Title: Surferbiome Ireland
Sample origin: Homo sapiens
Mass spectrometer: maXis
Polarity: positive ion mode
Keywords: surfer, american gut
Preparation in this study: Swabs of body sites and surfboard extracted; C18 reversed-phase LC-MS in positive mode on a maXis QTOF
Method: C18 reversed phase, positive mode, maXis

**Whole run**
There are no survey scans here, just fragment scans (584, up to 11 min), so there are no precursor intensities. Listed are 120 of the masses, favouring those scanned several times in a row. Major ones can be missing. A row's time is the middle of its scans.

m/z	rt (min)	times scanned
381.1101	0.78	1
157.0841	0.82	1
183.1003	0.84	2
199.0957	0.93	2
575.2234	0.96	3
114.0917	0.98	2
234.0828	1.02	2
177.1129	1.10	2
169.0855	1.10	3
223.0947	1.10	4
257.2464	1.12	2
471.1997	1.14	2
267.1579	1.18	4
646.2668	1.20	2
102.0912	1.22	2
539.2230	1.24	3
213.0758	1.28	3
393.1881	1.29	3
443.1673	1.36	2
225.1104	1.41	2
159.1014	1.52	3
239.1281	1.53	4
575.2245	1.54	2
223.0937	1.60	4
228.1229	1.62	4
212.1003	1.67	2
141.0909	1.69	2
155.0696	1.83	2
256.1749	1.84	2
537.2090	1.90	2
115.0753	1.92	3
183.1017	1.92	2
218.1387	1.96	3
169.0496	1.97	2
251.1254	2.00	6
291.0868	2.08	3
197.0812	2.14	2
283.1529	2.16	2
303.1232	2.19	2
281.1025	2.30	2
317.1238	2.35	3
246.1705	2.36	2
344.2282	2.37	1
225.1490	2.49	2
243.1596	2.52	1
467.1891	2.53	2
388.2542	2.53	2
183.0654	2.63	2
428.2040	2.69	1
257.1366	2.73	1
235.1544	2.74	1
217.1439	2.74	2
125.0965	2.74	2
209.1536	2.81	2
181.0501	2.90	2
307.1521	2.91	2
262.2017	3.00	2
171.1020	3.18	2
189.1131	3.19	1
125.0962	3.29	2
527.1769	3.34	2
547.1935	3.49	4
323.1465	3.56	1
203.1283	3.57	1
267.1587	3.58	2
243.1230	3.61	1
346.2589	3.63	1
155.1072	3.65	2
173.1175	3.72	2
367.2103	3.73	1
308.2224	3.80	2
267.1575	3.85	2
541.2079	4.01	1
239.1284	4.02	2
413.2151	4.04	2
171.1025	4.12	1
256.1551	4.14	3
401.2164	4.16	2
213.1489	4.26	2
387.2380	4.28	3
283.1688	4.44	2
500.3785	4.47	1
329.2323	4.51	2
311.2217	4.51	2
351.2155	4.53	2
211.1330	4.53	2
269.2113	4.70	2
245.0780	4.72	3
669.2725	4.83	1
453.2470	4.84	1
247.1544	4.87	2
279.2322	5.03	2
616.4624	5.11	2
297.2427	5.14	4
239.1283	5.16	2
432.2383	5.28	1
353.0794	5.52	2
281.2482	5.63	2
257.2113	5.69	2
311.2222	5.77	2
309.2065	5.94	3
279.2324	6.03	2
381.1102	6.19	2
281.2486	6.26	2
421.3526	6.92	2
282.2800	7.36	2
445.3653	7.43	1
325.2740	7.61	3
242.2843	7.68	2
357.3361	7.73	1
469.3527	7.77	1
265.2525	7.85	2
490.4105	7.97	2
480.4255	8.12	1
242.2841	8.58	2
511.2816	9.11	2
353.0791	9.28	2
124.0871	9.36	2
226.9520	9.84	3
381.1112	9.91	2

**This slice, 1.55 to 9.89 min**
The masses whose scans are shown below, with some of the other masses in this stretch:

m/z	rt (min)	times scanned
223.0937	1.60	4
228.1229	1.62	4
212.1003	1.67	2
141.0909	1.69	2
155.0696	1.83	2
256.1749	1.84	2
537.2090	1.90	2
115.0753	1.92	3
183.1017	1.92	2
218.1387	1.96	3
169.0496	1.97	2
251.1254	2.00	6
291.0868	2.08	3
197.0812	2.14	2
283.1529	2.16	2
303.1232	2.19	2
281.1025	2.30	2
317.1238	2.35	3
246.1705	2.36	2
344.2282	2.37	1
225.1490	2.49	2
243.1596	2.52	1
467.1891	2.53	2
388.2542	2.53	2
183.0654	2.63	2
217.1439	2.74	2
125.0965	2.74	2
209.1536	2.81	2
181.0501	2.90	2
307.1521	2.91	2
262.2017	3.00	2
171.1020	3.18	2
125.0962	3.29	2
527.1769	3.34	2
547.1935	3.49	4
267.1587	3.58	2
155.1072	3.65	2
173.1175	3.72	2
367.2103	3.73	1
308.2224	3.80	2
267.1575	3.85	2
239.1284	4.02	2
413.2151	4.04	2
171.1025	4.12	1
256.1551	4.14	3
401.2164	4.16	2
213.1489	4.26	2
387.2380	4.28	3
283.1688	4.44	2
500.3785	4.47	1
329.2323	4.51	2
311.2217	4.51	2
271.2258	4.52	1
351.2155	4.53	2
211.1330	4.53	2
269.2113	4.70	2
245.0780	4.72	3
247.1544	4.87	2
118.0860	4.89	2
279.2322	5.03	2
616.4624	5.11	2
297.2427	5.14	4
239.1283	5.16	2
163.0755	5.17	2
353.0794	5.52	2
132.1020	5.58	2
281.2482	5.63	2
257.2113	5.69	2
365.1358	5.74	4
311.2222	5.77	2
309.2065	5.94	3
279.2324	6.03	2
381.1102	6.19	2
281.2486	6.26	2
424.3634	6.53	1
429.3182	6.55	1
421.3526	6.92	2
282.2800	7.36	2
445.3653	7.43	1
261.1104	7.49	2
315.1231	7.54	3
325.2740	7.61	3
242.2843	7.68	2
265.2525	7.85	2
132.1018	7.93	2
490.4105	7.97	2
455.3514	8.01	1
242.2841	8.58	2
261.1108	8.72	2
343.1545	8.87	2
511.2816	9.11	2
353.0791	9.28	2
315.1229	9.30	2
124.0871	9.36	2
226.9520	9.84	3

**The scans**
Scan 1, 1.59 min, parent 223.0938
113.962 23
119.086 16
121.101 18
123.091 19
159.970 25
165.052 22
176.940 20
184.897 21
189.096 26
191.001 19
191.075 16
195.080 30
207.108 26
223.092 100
Fragments with one fitting formula: 121.101 C9H13+. No formula scored well. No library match.

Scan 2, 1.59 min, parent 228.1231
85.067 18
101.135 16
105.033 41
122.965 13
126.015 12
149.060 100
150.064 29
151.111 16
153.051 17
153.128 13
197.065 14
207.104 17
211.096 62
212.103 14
Mass differences fit NH3 to 211.096. Composition C11H18NO4+; not identified further.

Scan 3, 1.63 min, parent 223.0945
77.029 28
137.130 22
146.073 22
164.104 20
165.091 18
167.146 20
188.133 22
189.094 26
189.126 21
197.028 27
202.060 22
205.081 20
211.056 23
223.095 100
Ion formula probably C10H16NaO4+. A better scan would help confirm this.

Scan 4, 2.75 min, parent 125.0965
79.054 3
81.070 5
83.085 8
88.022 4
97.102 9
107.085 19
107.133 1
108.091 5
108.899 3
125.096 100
Fragments: 107.085 C8H11+, 97.102 C7H13+, 83.085 C6H11+, 81.070 C6H9+, 79.054 C6H7+. Composition C8H13O+; not identified further. (p = 1.00)

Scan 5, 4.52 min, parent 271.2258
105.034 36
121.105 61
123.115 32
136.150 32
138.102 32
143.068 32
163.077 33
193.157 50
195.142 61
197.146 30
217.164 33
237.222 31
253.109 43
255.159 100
No formula scored well. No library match.

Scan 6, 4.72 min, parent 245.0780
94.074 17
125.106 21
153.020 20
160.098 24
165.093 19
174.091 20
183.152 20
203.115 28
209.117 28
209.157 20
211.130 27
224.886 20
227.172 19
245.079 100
Ion formula probably C12H14NaO4+. A better scan would help confirm this. Some main peaks are unassigned, so the spectrum may be mixed.

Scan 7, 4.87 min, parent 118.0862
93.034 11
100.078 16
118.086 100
Ion formula probably C5H12NO2+.

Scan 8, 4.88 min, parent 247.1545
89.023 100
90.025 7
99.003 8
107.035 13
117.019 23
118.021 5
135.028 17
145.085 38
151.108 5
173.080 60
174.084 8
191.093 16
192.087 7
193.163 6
C12H23O5+; most likely C12H22O5 as [M+H]+. No structure assigned. A better scan would help confirm this. (p = 0.92).
Possible structures for C12H22O5 [M+H]+ (probability): dibutyl (s)-malate, CCCCOC(=O)CC(O)C(=O)OCCCC, p=0.17; none of these, p=0.83

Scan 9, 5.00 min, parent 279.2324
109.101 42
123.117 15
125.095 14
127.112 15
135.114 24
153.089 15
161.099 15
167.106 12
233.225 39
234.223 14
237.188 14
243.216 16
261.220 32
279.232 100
Mass differences fit H2O to 261.220. Ion formula probably C18H31O2+. A better scan would help confirm this.

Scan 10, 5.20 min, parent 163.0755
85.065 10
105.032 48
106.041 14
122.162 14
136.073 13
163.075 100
Composition C10H11O2+; not identified further. A better scan would help confirm this.

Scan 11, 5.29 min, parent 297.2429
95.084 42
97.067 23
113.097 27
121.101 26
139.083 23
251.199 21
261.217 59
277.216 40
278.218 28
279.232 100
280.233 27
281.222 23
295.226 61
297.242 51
Mass differences fit H2O to 279.232. Peaks explained: 279.232 C18H31O2+, 251.199 C16H27O2+, 121.101 C9H13+, 113.097 C7H13O+. Composition C18H33O3+; not identified further. Some main peaks are unassigned, so the spectrum may be mixed.

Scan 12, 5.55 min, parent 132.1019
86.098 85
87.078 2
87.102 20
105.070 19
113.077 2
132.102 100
Ion formula probably C6H14NO2+. A better scan would help confirm this.

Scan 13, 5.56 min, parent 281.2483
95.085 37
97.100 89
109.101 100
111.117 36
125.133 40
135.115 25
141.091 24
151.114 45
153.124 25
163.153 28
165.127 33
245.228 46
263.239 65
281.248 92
Mass differences fit 2 H2O to 245.228. Composition C18H33O2+; not identified further.

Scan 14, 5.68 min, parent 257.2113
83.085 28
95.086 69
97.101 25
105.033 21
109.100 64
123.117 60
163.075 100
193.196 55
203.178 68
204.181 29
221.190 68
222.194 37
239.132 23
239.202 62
Mass differences fit 2 H2O to 221.190, 3 H2O to 203.178, CH2O2 + H2O to 193.196. Composition C15H29O3+; not identified further.

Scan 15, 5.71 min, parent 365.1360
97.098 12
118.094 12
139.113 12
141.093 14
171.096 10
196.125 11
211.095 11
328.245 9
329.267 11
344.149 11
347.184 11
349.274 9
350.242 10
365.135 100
Composition C20H22NaO5+; not identified further. This ion alone may not settle the call.

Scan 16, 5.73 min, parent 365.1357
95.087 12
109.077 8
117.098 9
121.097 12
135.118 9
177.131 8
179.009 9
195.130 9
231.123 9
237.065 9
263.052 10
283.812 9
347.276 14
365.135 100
Composition C20H22NaO5+; not identified further. This ion alone may not settle the call.

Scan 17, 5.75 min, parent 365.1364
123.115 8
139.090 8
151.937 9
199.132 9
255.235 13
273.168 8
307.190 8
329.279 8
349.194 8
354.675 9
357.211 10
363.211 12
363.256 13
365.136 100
Composition C20H22NaO5+; not identified further. This ion alone may not settle the call.

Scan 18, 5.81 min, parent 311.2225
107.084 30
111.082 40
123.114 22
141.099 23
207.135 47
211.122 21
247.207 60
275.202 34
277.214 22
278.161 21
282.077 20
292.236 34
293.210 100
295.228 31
Mass differences fit CH2O2 + H2O to 247.207. No formula scored well. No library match.

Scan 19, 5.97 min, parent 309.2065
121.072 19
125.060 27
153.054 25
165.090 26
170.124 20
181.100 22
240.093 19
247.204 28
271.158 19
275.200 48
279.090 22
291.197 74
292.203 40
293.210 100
Mass differences fit H2O to 291.197. Composition C18H29O4+; not identified further. Some main peaks are unassigned, so the spectrum may be mixed.

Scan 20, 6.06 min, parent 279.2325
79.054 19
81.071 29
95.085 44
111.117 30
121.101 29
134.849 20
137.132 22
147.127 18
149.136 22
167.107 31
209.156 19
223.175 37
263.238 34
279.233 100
Composition C18H31O2+; not identified further.

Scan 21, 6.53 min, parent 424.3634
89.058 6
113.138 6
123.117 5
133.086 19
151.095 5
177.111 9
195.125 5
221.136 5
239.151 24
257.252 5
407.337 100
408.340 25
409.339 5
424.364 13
Mass differences fit NH3 to 407.337. [M+NH4]+ of C22H46O6; probably Laureth-5, CCCCCCCCCCCCOCCOCCOCCOCCOCCO or a near isomer. A better scan would help confirm this. (p = 0.77)

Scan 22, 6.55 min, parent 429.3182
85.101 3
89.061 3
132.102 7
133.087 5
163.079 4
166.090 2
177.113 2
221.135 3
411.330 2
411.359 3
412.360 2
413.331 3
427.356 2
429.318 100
Elutes with scan 21, and together they fit one molecule, C22H46O6, as [M+NH4]+ there and [M+Na]+ here. Going by this scan only: Fragments with one fitting formula: 85.101 C6H13+. No formula scored well. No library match.

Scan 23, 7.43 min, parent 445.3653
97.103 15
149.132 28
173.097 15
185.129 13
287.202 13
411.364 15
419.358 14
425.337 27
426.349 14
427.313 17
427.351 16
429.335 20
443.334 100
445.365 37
Fragments with one fitting formula: 149.132 C11H17+. No formula scored well. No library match.

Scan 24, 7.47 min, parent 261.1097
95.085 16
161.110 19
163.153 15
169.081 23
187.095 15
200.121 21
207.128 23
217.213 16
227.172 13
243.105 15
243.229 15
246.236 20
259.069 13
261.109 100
Ion formula probably C13H18NaO4+. This ion alone may not settle the call. Some main peaks are unassigned, so the spectrum may be mixed.

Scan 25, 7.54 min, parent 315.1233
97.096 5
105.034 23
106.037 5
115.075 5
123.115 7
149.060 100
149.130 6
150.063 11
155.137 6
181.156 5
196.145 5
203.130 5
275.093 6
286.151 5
[M+H]+ of C18H18O5; a weak lead is Diethylene glycol dibenzoate, O=C(OCCOCCOC(=O)c1ccccc1)c1ccccc1 or something close to it. (p = 0.64).
Possible structures for C18H18O5 [M+H]+ (probability): Diethylene glycol dibenzoate, O=C(OCCOCCOC(=O)c1ccccc1)c1ccccc1, p=0.43; none of these, p=0.57

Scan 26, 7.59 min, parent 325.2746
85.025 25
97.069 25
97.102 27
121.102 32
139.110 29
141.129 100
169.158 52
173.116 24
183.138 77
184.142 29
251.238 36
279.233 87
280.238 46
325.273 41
Mass differences fit C2H6O to 279.233. Composition C20H37O3+; not identified further.

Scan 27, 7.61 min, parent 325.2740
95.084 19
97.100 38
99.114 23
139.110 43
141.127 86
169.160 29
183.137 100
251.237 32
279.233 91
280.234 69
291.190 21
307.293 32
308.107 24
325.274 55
Mass differences fit C2H6O to 279.233. Assigned ions: 279.233 C18H31O2+, 251.237 C17H31O+, 183.137 C11H19O2+, 169.160 C11H21O+, 141.127 C9H17O+. Composition C20H37O3+; not identified further.

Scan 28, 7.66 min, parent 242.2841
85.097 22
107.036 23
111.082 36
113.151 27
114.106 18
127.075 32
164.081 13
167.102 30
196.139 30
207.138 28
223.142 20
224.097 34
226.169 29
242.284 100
Ion formula probably C16H36N+. Some main peaks are unassigned, so the spectrum may be mixed.

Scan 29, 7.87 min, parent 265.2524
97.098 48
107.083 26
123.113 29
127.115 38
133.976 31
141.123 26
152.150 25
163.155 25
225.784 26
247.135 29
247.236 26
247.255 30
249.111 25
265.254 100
Ion formula probably C18H33O+. Some main peaks are unassigned, so the spectrum may be mixed.

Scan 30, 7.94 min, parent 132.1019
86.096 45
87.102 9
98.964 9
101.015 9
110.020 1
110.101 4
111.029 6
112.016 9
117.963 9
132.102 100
Mass differences fit CH2O2 to 86.096. C6H14NO2+; most likely C6H13NO2 as [M+H]+. No structure assigned.

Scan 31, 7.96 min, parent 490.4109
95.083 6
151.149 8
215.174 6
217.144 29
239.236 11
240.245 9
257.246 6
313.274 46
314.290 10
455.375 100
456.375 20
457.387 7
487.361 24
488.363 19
Mass differences fit H2O + NH3 to 455.375. Ion formula probably C27H56NO6+.

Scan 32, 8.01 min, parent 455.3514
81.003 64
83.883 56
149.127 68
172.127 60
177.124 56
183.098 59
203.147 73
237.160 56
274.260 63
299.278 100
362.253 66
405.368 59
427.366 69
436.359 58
Ion formula probably C30H47O3+. Some main peaks are unassigned, so the spectrum may be mixed.

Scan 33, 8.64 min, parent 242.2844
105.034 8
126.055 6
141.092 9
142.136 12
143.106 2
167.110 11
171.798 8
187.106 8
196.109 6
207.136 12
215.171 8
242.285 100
Ion formula probably C16H36N+.

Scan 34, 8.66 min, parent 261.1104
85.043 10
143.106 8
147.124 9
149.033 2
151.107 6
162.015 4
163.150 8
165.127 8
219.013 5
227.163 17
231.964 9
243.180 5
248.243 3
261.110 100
Ion formula probably C13H18NaO4+. This ion alone may not settle the call.

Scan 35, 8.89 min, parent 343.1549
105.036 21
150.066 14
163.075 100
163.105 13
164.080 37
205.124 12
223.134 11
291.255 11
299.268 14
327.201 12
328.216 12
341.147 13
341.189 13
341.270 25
Assigned ions: 223.134 C13H19O3+, 205.124 C13H17O2+, 163.075 C10H11O2+. [M+H]+ of C20H22O5; probably Di(propylene glycol) dibenzoate, CC(COCC(C)OC(=O)c1ccccc1)OC(=O)c1ccccc1 or a near isomer. Some main peaks are unassigned, so the spectrum may be mixed.

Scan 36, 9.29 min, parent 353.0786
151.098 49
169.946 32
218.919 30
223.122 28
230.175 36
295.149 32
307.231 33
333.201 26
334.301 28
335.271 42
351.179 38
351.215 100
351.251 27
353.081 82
Ion formula probably C18H18KO5+. This ion alone may not settle the call. Some main peaks are unassigned, so the spectrum may be mixed.

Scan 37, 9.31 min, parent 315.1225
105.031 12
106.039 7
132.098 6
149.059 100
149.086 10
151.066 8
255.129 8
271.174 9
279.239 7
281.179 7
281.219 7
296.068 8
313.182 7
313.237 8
[M+H]+ of C18H18O5; best candidate, uncertain: Diethylene glycol dibenzoate, O=C(OCCOCCOC(=O)c1ccccc1)c1ccccc1. (p = 0.57).
Possible structures for C18H18O5 [M+H]+ (probability): Diethylene glycol dibenzoate, O=C(OCCOCCOC(=O)c1ccccc1)c1ccccc1, p=0.57; none of these, p=0.43

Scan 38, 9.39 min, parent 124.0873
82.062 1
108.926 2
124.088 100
Ion formula probably C6H10N3+. A better scan would help confirm this.

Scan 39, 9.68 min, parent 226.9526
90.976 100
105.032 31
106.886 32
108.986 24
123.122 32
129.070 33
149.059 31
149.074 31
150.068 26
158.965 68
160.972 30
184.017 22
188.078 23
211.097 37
Likely salt cluster ion. A better scan would help confirm this. (p = 0.74)

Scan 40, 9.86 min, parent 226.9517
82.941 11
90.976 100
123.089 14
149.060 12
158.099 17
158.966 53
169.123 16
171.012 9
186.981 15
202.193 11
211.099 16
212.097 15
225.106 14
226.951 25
Likely salt cluster ion. A better scan would help confirm this. (p = 0.95)

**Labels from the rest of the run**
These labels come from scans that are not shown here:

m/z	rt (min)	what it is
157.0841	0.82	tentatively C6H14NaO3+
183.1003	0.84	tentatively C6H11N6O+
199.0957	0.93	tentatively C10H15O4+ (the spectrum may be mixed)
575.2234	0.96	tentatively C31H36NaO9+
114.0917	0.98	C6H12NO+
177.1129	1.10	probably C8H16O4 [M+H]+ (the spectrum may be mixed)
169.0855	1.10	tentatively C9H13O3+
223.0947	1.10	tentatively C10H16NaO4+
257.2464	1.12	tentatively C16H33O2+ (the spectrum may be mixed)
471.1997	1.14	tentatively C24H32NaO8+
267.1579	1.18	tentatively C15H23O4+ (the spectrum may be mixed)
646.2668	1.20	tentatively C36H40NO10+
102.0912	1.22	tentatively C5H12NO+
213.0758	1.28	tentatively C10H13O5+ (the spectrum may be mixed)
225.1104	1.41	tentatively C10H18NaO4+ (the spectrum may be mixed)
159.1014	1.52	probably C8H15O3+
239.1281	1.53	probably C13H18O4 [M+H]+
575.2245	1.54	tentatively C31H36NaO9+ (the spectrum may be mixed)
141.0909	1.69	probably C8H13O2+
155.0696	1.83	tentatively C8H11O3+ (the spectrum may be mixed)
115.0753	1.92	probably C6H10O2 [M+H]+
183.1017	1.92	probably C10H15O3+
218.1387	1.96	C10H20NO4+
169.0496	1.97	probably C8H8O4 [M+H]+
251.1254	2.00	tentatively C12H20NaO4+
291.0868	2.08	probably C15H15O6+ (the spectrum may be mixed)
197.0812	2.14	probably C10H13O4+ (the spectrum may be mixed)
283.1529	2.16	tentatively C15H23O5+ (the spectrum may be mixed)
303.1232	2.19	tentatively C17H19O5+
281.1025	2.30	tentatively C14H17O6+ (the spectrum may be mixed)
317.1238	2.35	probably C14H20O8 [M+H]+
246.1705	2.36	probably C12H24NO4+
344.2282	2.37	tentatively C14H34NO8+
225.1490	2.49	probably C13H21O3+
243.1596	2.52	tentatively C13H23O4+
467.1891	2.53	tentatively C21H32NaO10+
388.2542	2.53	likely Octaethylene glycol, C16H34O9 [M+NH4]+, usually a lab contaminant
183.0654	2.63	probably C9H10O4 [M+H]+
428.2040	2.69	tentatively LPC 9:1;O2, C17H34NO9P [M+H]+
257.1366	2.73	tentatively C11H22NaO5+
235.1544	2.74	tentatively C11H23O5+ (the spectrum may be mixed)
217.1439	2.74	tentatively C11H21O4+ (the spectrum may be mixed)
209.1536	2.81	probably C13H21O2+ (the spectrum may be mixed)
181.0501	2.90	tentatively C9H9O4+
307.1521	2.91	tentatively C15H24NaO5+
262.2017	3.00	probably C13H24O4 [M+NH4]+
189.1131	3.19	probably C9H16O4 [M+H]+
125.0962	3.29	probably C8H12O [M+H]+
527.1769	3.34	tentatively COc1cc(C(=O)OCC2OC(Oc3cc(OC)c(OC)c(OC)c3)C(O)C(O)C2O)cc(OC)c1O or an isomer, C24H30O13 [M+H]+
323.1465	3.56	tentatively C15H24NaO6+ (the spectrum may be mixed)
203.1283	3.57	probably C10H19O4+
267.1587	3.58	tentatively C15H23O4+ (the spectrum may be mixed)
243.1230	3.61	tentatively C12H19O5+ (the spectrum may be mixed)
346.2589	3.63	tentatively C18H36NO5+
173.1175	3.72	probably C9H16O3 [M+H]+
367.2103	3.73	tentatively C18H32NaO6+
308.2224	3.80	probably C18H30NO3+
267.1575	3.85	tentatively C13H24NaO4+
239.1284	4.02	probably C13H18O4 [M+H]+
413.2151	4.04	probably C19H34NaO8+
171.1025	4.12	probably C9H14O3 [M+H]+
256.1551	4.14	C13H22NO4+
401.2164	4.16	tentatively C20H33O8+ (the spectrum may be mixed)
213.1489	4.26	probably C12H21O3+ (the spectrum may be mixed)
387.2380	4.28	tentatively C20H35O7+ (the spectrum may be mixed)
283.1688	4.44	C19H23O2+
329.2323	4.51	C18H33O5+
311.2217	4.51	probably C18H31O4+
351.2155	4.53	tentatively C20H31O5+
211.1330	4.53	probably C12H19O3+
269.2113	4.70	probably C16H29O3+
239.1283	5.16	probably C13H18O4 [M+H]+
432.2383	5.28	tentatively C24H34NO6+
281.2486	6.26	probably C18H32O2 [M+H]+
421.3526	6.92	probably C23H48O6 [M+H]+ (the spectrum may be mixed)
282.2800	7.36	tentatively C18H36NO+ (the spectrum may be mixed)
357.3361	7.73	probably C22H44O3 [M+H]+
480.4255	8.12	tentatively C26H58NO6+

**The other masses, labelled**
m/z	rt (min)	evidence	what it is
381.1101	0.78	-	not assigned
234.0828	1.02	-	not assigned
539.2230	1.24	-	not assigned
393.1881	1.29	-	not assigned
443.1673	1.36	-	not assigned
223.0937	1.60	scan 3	tentatively C10H16NaO4+
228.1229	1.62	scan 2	probably C11H18NO4+
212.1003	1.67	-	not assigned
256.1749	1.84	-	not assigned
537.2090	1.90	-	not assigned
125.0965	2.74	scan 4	C8H13O+
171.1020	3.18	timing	probably [M+H-H2O]+ of the molecule that gives 189.1131 (C9H16O4)
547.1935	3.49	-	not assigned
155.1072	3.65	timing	probably [M+H-H2O]+ of the molecule that gives 173.1175 (C9H16O3)
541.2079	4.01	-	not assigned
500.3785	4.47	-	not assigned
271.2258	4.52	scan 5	not assigned
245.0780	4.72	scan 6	tentatively C12H14NaO4+ (the spectrum may be mixed)
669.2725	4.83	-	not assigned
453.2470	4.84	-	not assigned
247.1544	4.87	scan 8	probably C12H22O5 [M+H]+
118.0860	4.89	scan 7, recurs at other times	tentatively C5H12NO2+ (perhaps background, or a peak's tail)
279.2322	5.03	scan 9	tentatively C18H31O2+
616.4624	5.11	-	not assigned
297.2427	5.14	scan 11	probably C18H33O3+ (the spectrum may be mixed)
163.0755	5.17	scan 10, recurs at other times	probably C10H11O2+ (perhaps background, or a peak's tail)
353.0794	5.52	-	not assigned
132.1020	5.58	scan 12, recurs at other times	tentatively C6H14NO2+ (perhaps background, or a peak's tail)
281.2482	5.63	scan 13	probably C18H33O2+
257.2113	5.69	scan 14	probably C15H29O3+
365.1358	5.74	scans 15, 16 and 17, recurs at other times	probably C20H22NaO5+ (perhaps background, or a peak's tail)
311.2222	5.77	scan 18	not assigned
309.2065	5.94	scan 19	probably C18H29O4+ (the spectrum may be mixed)
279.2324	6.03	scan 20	probably C18H31O2+
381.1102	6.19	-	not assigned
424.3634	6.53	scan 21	likely Laureth-5 or an isomer, C22H46O6 [M+NH4]+, usually a lab contaminant
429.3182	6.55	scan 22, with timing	probably [M+Na]+ of the molecule that gives 424.3634 (likely Laureth-5 or an isomer), usually a lab contaminant
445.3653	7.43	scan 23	not assigned
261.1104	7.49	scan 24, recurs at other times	tentatively C13H18NaO4+ (the spectrum may be mixed) (perhaps background, or a peak's tail)
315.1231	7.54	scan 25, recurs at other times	tentatively Diethylene glycol dibenzoate or an isomer, C18H18O5 [M+H]+, usually a lab contaminant (perhaps background, or a peak's tail)
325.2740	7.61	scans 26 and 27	probably C20H37O3+
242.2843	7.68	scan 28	tentatively C16H36N+ (the spectrum may be mixed)
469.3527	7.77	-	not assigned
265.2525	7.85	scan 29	tentatively C18H33O+ (the spectrum may be mixed)
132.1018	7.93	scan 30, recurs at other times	probably C6H13NO2 [M+H]+ (perhaps background, or a peak's tail)
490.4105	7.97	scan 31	tentatively C27H56NO6+
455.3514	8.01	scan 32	tentatively C30H47O3+ (the spectrum may be mixed)
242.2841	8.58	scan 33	tentatively C16H36N+
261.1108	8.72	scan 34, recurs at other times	tentatively C13H18NaO4+ (perhaps background, or a peak's tail)
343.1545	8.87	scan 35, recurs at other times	likely Di(propylene glycol) dibenzoate or an isomer, C20H22O5 [M+H]+ (the spectrum may be mixed), usually a lab contaminant (perhaps background, or a peak's tail)
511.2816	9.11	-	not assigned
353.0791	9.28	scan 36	tentatively C18H18KO5+ (the spectrum may be mixed)
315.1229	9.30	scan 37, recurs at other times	tentatively Diethylene glycol dibenzoate, C18H18O5 [M+H]+, usually a lab contaminant (perhaps background, or a peak's tail)
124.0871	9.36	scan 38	tentatively C6H10N3+
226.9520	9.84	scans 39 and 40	probably a salt cluster ion
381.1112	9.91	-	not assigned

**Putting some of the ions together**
- At 3.19 min, 2 masses probably come from one molecule, C9H16O4: 189.1131 [M+H]+ and 171.1020 [M+H-H2O]+.
- At 3.72 min, 2 masses probably come from one molecule, C9H16O3: 173.1175 [M+H]+ and 155.1072 [M+H-H2O]+.
- At 6.53 min, 2 masses probably come from one molecule, likely Laureth-5 or an isomer (C22H46O6), usually a lab contaminant: 424.3634 [M+NH4]+ and 429.3182 [M+Na]+.